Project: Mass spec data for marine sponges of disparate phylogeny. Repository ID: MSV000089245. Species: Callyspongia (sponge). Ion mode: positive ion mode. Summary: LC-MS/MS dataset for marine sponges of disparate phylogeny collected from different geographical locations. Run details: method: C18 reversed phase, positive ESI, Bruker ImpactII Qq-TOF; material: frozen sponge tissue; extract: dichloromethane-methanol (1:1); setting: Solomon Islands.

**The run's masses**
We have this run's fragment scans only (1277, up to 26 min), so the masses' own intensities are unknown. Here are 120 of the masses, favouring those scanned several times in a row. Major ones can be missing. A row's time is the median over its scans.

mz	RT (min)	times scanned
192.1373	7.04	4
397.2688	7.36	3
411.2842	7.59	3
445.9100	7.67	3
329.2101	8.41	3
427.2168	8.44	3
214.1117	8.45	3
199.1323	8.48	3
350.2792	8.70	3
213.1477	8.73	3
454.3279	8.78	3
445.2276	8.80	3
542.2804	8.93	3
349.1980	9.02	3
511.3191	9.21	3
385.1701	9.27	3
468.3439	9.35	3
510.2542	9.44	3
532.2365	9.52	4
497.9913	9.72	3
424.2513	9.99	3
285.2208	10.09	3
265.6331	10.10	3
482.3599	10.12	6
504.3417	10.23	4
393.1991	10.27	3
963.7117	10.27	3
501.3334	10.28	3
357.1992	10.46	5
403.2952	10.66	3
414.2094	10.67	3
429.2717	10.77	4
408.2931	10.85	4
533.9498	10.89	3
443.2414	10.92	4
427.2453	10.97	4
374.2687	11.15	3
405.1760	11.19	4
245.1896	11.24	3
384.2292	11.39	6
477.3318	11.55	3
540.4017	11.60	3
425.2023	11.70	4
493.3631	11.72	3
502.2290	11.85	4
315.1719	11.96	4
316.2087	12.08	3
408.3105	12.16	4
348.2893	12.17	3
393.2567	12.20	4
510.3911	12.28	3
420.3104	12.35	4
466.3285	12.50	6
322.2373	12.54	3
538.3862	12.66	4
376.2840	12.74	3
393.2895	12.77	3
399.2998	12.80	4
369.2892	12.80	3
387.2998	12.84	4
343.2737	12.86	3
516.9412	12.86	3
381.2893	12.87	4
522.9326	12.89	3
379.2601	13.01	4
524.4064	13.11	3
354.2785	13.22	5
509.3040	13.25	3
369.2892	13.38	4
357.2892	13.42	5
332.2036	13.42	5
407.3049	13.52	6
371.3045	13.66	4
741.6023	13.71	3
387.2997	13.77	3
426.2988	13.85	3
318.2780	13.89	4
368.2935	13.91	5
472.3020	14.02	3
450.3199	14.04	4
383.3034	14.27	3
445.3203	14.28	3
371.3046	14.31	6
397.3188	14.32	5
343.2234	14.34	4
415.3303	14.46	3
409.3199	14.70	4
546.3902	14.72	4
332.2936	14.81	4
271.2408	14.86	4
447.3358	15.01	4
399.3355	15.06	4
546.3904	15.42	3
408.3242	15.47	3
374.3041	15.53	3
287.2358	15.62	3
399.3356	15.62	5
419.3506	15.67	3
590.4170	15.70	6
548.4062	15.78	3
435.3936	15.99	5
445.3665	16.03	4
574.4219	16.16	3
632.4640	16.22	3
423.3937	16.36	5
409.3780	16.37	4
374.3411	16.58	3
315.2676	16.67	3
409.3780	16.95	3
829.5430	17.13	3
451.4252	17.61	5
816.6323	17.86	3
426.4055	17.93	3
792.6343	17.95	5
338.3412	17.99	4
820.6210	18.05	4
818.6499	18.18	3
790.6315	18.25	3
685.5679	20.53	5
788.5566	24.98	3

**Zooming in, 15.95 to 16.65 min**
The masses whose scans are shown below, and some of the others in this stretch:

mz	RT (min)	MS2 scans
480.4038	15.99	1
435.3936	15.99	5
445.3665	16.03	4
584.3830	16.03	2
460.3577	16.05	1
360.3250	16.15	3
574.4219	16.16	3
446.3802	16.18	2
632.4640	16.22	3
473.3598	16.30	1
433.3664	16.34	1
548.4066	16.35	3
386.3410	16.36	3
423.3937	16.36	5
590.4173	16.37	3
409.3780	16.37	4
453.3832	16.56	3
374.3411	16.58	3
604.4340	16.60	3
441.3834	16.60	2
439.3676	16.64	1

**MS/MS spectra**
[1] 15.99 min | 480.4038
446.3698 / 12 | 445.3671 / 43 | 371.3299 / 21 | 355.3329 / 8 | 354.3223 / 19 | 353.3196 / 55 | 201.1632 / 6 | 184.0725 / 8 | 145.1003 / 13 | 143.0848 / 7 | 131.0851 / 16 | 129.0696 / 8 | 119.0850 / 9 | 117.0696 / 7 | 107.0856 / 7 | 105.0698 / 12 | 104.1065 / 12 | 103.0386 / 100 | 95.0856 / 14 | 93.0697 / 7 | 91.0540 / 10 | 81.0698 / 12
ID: Likely formula C29H50O4 ([M+NH4]+, ion C29H54NO4+). (p = 0.92).
Peak assignments:
- 445.3671: C29H49O3+ loss of H2O + NH3
- 371.3299: C26H43O+
- 355.3329: C26H43+
- 353.3196: C26H41+
- 201.1632: C15H21+
- 145.1003: C11H13+
- 143.0848: C11H11+
- 131.0851: C10H11+
- 129.0696: C10H9+
- 119.0850: C9H11+
- 117.0696: C9H9+
- 107.0856: C8H11+
- 105.0698: C8H9+
- 103.0386: C4H7O3+
- 95.0856: C7H11+
- 93.0697: C7H9+
- 91.0540: C7H7+
- 81.0698: C6H9+

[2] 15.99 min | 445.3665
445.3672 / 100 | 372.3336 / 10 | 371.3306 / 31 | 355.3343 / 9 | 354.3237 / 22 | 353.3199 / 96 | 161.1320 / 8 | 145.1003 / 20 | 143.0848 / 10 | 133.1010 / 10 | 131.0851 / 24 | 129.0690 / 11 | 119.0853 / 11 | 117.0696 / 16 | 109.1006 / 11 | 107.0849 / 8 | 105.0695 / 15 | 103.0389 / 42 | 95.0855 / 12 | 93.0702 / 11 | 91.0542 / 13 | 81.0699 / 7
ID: Appears at about the same time as scan 1, and the two masses fit one molecule, C29H50O4, as [M+NH4]+ there and [M+H-H2O]+ here. Going by this scan only: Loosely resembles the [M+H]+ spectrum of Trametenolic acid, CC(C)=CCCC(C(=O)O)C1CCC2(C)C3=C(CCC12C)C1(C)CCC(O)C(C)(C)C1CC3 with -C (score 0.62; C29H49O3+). Tentative formulas, best first: C29H49O3+, score 0.86. If C29H49O3+: fragments: 371.3306 C26H43O+, 355.3343 C26H43+, 353.3199 C26H41+, 161.1320 C12H17+, 145.1003 C11H13+, 143.0848 C11H11+, 133.1010 C10H13+, 131.0851 C10H11+, 129.0690 C10H9+, 119.0853 C9H11+, 117.0696 C9H9+, 109.1006 C8H13+, 107.0849 C8H11+, 105.0695 C8H9+, 103.0389 C4H7O3+, 95.0855 C7H11+, 93.0702 C7H9+, 91.0542 C7H7+, 81.0699 C6H9+.

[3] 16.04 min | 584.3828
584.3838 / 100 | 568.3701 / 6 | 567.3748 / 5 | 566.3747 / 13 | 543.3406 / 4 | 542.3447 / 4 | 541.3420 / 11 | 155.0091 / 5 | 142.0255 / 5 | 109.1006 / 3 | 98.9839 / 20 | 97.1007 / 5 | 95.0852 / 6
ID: Ion formula probably C37H50N3O3+. Another ion of the same compound would help confirm this.

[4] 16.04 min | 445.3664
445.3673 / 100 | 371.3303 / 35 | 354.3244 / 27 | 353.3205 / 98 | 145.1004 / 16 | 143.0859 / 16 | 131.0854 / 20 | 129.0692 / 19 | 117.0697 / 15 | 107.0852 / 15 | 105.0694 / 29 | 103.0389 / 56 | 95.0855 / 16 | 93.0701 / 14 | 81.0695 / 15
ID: Elutes with scan 1, and together they fit one molecule, C29H50O4, as [M+NH4]+ there and [M+H-H2O]+ here. The ion is then C29H49O3+.
Peak assignments:
- 445.3673: C29H49O3+ precursor
- 371.3303: C26H43O+ loss of C3H6O2
- 353.3205: C26H41+ loss of C3H8O3
- 145.1004: C11H13+
- 143.0859: C11H11+
- 131.0854: C10H11+
- 129.0692: C10H9+
- 117.0697: C9H9+
- 107.0852: C8H11+
- 105.0694: C8H9+
- 103.0389: C4H7O3+
- 95.0855: C7H11+
- 93.0701: C7H9+
- 81.0695: C6H9+

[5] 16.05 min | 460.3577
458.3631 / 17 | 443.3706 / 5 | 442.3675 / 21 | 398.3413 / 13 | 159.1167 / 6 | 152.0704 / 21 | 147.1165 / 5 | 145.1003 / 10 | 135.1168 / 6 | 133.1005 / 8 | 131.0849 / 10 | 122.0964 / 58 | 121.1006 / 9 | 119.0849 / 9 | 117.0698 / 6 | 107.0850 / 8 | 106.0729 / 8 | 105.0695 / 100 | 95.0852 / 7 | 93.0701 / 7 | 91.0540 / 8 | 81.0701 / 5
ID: Tentative formulas, best first: C32H46NO+, score 0.23. Fragments with one fitting formula: 159.1167 C12H15+, 152.0704 C8H10NO2+, 147.1165 C11H15+, 145.1003 C11H13+, 135.1168 C10H15+, 133.1005 C10H13+, 131.0849 C10H11+, 122.0964 C8H12N+, 121.1006 C9H13+, 119.0849 C9H11+, 117.0698 C9H9+, 107.0850 C8H11+, 105.0695 C8H9+, 95.0852 C7H11+, 93.0701 C7H9+, 91.0540 C7H7+, 81.0701 C6H9+.

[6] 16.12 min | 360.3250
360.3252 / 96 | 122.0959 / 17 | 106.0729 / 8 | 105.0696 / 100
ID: C16 0 N-Acyl 2-phenylethylamine, C24H41NO, [M+H]+, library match (level 2). SMILES CCCCCCCCCCCCCCCC(=O)NCCc1ccccc1 Chain isomers are possible. Compound class: Lipids and lipid-like molecules / Fatty Acyls.
Peak assignments:
- 360.3252: C24H42NO+ precursor
- 122.0959: C8H12N+
- 105.0696: C8H9+

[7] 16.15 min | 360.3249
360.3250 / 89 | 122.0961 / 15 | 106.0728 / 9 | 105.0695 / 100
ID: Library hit: C16 0 N-Acyl 2-phenylethylamine; C24H41NO; [M+H]+; C(CCCCCCC)CCCCCCCC(=O)NCCc1ccccc1. The spectrum does not place double bonds or branches. Compound class: Lipids and lipid-like molecules > Fatty Acyls.
Peak assignments:
- 360.3250: C24H42NO+ precursor
- 122.0961: C8H12N+
- 105.0695: C8H9+

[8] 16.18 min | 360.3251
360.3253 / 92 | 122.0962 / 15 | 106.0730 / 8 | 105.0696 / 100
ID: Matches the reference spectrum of C16 0 N-Acyl 2-phenylethylamine. Formula C24H41NO, ion [M+H]+, structure CCCCCCCCCCCCCCCC(=O)NCCc1ccccc1. Chain, branch and double-bond positions are not determined. (Lipids and lipid-like molecules / Fatty Acyls).
Peak assignments:
- 360.3253: C24H42NO+ precursor
- 122.0962: C8H12N+
- 105.0696: C8H9+

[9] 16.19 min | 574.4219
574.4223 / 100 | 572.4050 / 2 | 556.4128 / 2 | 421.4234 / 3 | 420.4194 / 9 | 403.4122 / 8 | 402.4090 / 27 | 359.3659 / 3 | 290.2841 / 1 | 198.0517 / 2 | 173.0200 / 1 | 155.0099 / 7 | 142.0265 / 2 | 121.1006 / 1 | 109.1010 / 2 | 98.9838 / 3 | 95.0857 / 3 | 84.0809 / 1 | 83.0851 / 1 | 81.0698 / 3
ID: Tentatively the lipid LPE O-26:3 (C31H60NO6P, [M+H]+). (p = 0.90).
Peak assignments:
- 574.4223: C31H61NO6P+ precursor
- 556.4128: C31H59NO5P+ loss of H2O
- 420.4194: C28H54NO+
- 402.4090: C28H52N+
- 359.3659: C26H47+
- 290.2841: C20H36N+
- 198.0517: C5H13NO5P+
- 173.0200: C3H10O6P+
- 155.0099: C3H8O5P+
- 142.0265: C2H9NO4P+
- 121.1006: C9H13+
- 109.1010: C8H13+
- 98.9838: H4O4P+
- 95.0857: C7H11+
- 84.0809: C5H10N+
- 83.0851: C6H11+
- 81.0698: C6H9+

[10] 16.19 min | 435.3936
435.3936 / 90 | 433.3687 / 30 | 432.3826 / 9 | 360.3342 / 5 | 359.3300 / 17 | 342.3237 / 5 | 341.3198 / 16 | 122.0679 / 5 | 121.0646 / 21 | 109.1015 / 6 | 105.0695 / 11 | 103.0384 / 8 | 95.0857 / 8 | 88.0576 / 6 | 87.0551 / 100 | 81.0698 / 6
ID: Fragments with one fitting formula: 121.0646 C8H9O+, 109.1015 C8H13+, 105.0695 C8H9+, 103.0384 C4H7O3+, 95.0857 C7H11+, 87.0551 C3H7N2O+, 81.0698 C6H9+.

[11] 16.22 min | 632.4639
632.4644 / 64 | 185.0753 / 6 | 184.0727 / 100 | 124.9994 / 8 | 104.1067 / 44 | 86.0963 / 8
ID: Probably LPC 26:2, C34H66NO7P, as [M+H]+. (p = 0.70).
Peak assignments:
- 632.4644: C34H67NO7P+ precursor
- 184.0727: C5H15NO4P+
- 124.9994: C2H6O4P+
- 104.1067: C5H14NO+
- 86.0963: C5H12N+

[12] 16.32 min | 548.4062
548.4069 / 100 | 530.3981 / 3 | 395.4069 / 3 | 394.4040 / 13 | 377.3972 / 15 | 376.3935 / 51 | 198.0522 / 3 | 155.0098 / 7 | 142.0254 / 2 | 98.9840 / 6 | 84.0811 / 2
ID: Probably LPE O-24:2, C29H58NO6P, as [M+H]+. (p = 0.81).
Peak assignments:
- 548.4069: C29H59NO6P+ precursor
- 530.3981: C29H57NO5P+ loss of H2O
- 394.4040: C26H52NO+
- 376.3935: C26H50N+
- 198.0522: C5H13NO5P+
- 155.0098: C3H8O5P+
- 142.0254: C2H9NO4P+
- 98.9840: H4O4P+
- 84.0811: C5H10N+

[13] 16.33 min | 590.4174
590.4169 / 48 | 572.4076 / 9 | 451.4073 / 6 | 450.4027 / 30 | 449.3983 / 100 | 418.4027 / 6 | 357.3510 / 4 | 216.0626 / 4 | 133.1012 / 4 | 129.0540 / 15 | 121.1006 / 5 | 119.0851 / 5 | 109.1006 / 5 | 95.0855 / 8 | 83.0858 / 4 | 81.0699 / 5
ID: Ion formula C31H61NO7P+; adduct and structure open. (p = 0.95). Likely class: Glycerophospholipids.
Peak assignments:
- 590.4169: C31H61NO7P+ precursor
- 572.4076: C31H59NO6P+ loss of H2O
- 449.3983: C29H53O3+
- 418.4027: C28H52NO+
- 357.3510: C26H45+
- 216.0626: C5H15NO6P+
- 133.1012: C10H13+
- 129.0540: C6H9O3+
- 121.1006: C9H13+
- 119.0851: C9H11+
- 109.1006: C8H13+
- 95.0855: C7H11+
- 83.0858: C6H11+
- 81.0699: C6H9+

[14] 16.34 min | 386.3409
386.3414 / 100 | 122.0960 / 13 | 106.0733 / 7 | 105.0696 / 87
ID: Tentatively the lipid FA 18:1 amide of phenethylamine (C26H43NO, [M+H]+). (p = 0.66).
Peak assignments:
- 386.3414: C26H44NO+ precursor
- 122.0960: C8H12N+
- 105.0696: C8H9+

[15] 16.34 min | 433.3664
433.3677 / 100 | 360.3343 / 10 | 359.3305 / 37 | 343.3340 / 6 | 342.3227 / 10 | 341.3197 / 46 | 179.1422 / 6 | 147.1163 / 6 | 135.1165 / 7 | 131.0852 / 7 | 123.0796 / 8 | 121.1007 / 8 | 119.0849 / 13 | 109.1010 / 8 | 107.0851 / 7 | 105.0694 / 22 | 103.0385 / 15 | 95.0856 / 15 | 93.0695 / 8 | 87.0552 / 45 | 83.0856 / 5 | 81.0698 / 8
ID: Fragments with one fitting formula: 147.1163 C11H15+, 135.1165 C10H15+, 131.0852 C10H11+, 121.1007 C9H13+, 119.0849 C9H11+, 109.1010 C8H13+, 107.0851 C8H11+, 105.0694 C8H9+, 103.0385 C4H7O3+, 95.0856 C7H11+, 93.0695 C7H9+, 87.0552 C3H7N2O+, 83.0856 C6H11+, 81.0698 C6H9+.

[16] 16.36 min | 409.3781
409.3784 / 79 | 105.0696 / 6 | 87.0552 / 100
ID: Tentative formulas, best first: C25H49N2O2+, score 0.88. If C25H49N2O2+: assigned product ions: 105.0696 C8H9+, 87.0552 C3H7N2O+.

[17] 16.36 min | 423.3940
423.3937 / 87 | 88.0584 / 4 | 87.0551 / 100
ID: Tentative formulas, best first: C26H51N2O2+, score 0.83. Fragments with one fitting formula: 87.0551 C3H7N2O+.

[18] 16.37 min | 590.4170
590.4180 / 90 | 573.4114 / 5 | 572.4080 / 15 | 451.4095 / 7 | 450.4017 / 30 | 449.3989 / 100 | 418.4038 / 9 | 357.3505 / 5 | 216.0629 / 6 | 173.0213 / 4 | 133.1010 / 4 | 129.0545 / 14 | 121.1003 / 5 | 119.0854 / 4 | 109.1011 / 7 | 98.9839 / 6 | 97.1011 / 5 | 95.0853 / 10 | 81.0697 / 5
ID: Likely formula C31H60NO7P ([M+H]+, ion C31H61NO7P+). (p = 0.94). Likely class: Glycerophospholipids.
Peak assignments:
- 590.4180: C31H61NO7P+ precursor
- 572.4080: C31H59NO6P+ loss of H2O
- 449.3989: C29H53O3+
- 418.4038: C28H52NO+
- 357.3505: C26H45+
- 216.0629: C5H15NO6P+
- 173.0213: C3H10O6P+
- 133.1010: C10H13+
- 129.0545: C6H9O3+
- 121.1003: C9H13+
- 119.0854: C9H11+
- 109.1011: C8H13+
- 98.9839: H4O4P+
- 97.1011: C7H13+
- 95.0853: C7H11+
- 81.0697: C6H9+

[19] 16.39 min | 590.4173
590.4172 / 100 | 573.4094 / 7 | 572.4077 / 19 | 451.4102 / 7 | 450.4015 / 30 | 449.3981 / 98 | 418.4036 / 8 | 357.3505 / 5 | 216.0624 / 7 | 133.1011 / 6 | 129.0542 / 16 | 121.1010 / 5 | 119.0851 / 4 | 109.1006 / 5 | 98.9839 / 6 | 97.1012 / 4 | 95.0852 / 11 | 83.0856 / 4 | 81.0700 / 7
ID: Likely formula C31H60NO7P ([M+H]+, ion C31H61NO7P+). (p = 0.94). Likely class: Glycerophospholipids.
Peak assignments:
- 590.4172: C31H61NO7P+ precursor
- 572.4077: C31H59NO6P+ loss of H2O
- 449.3981: C29H53O3+
- 418.4036: C28H52NO+
- 357.3505: C26H45+
- 216.0624: C5H15NO6P+
- 133.1011: C10H13+
- 129.0542: C6H9O3+
- 121.1010: C9H13+
- 119.0851: C9H11+
- 109.1006: C8H13+
- 98.9839: H4O4P+
- 97.1012: C7H13+
- 95.0852: C7H11+
- 83.0856: C6H11+
- 81.0700: C6H9+

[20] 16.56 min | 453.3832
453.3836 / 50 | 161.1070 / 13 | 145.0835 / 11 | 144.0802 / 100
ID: Probably FA 20:1 amide of tryptamine, C30H48N2O, as [M+H]+. (p = 0.82).
Peak assignments:
- 453.3836: C30H49N2O+ precursor
- 161.1070: C10H13N2+
- 144.0802: C10H10N+

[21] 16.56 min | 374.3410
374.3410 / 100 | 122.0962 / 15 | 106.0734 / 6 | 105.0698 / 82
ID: Likely formula C25H43NO ([M+H]+, ion C25H44NO+). (p = 1.00). Likely class: Fatty Acyls.
Peak assignments:
- 374.3410: C25H44NO+ precursor
- 122.0962: C8H12N+
- 105.0698: C8H9+

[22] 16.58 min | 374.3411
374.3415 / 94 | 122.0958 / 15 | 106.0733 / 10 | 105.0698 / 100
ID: Likely formula C25H43NO ([M+H]+, ion C25H44NO+). (p = 1.00). Likely class: Fatty Acyls.
Peak assignments:
- 374.3415: C25H44NO+ precursor
- 122.0958: C8H12N+
- 105.0698: C8H9+

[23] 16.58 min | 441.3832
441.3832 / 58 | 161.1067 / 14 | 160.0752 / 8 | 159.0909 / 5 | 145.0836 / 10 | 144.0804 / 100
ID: Likely formula C29H48N2O ([M+H]+, ion C29H49N2O+). (p = 0.98). Likely class: Indoles and derivatives.
Peak assignments:
- 441.3832: C29H49N2O+ precursor
- 161.1067: C10H13N2+
- 160.0752: C10H10NO+
- 159.0909: C10H11N2+
- 144.0804: C10H10N+

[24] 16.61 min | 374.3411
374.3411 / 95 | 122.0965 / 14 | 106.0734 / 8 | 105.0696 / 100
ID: Likely formula C25H43NO ([M+H]+, ion C25H44NO+). (p = 1.00). Likely class: Fatty Acyls.
Peak assignments:
- 374.3411: C25H44NO+ precursor
- 122.0965: C8H12N+
- 105.0696: C8H9+

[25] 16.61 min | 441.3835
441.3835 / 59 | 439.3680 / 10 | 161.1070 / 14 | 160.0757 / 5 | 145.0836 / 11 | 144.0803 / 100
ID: Likely formula C29H48N2O ([M+H]+, ion C29H49N2O+). (p = 0.98). Likely class: Indoles and derivatives.
Peak assignments:
- 441.3835: C29H49N2O+ precursor
- 161.1070: C10H13N2+
- 160.0757: C10H10NO+
- 144.0803: C10H10N+

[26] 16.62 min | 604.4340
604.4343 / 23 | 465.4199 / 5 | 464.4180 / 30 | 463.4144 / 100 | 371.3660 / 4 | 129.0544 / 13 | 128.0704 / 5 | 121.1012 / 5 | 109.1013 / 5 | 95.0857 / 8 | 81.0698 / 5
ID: Ion formula probably C32H63NO7P+. (p = 0.86). Likely class: Glycerophospholipids.
Peak assignments:
- 604.4343: C32H63NO7P+ precursor
- 463.4144: C30H55O3+
- 371.3660: C27H47+
- 129.0544: C6H9O3+
- 128.0704: C6H10NO2+
- 121.1012: C9H13+
- 109.1013: C8H13+
- 95.0857: C7H11+
- 81.0698: C6H9+

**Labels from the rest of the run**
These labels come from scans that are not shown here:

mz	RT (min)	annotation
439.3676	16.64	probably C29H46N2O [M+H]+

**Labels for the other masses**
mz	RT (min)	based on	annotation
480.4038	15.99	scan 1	probably C29H50O4 [M+NH4]+
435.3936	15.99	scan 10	no label
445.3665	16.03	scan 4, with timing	probably [M+H-H2O]+ of the molecule that gives 480.4038 (C29H50O4)
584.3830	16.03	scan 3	tentatively C37H50N3O3+
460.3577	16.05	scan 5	no label
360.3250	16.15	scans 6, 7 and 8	putatively C16 0 N-Acyl 2-phenylethylamine or an isomer, C24H41NO [M+H]+
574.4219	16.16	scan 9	tentatively LPE O-26:3, C31H60NO6P [M+H]+
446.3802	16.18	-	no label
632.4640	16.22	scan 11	likely LPC 26:2, C34H66NO7P [M+H]+
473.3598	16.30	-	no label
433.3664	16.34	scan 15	no label
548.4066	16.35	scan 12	likely LPE O-24:2, C29H58NO6P [M+H]+
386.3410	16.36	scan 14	tentatively FA 18:1 amide of phenethylamine, C26H43NO [M+H]+
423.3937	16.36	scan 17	no label
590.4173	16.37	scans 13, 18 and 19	probably C31H60NO7P [M+H]+
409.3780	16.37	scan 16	no label
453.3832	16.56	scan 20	likely FA 20:1 amide of tryptamine, C30H48N2O [M+H]+
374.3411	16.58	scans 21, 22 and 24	probably C25H43NO [M+H]+
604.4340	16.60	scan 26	tentatively C32H63NO7P+
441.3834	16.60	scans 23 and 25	probably C29H48N2O [M+H]+

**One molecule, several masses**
- At 15.99 min, 2 masses probably come from one molecule, C29H50O4: 480.4038 [M+NH4]+ and 445.3665 [M+H-H2O]+.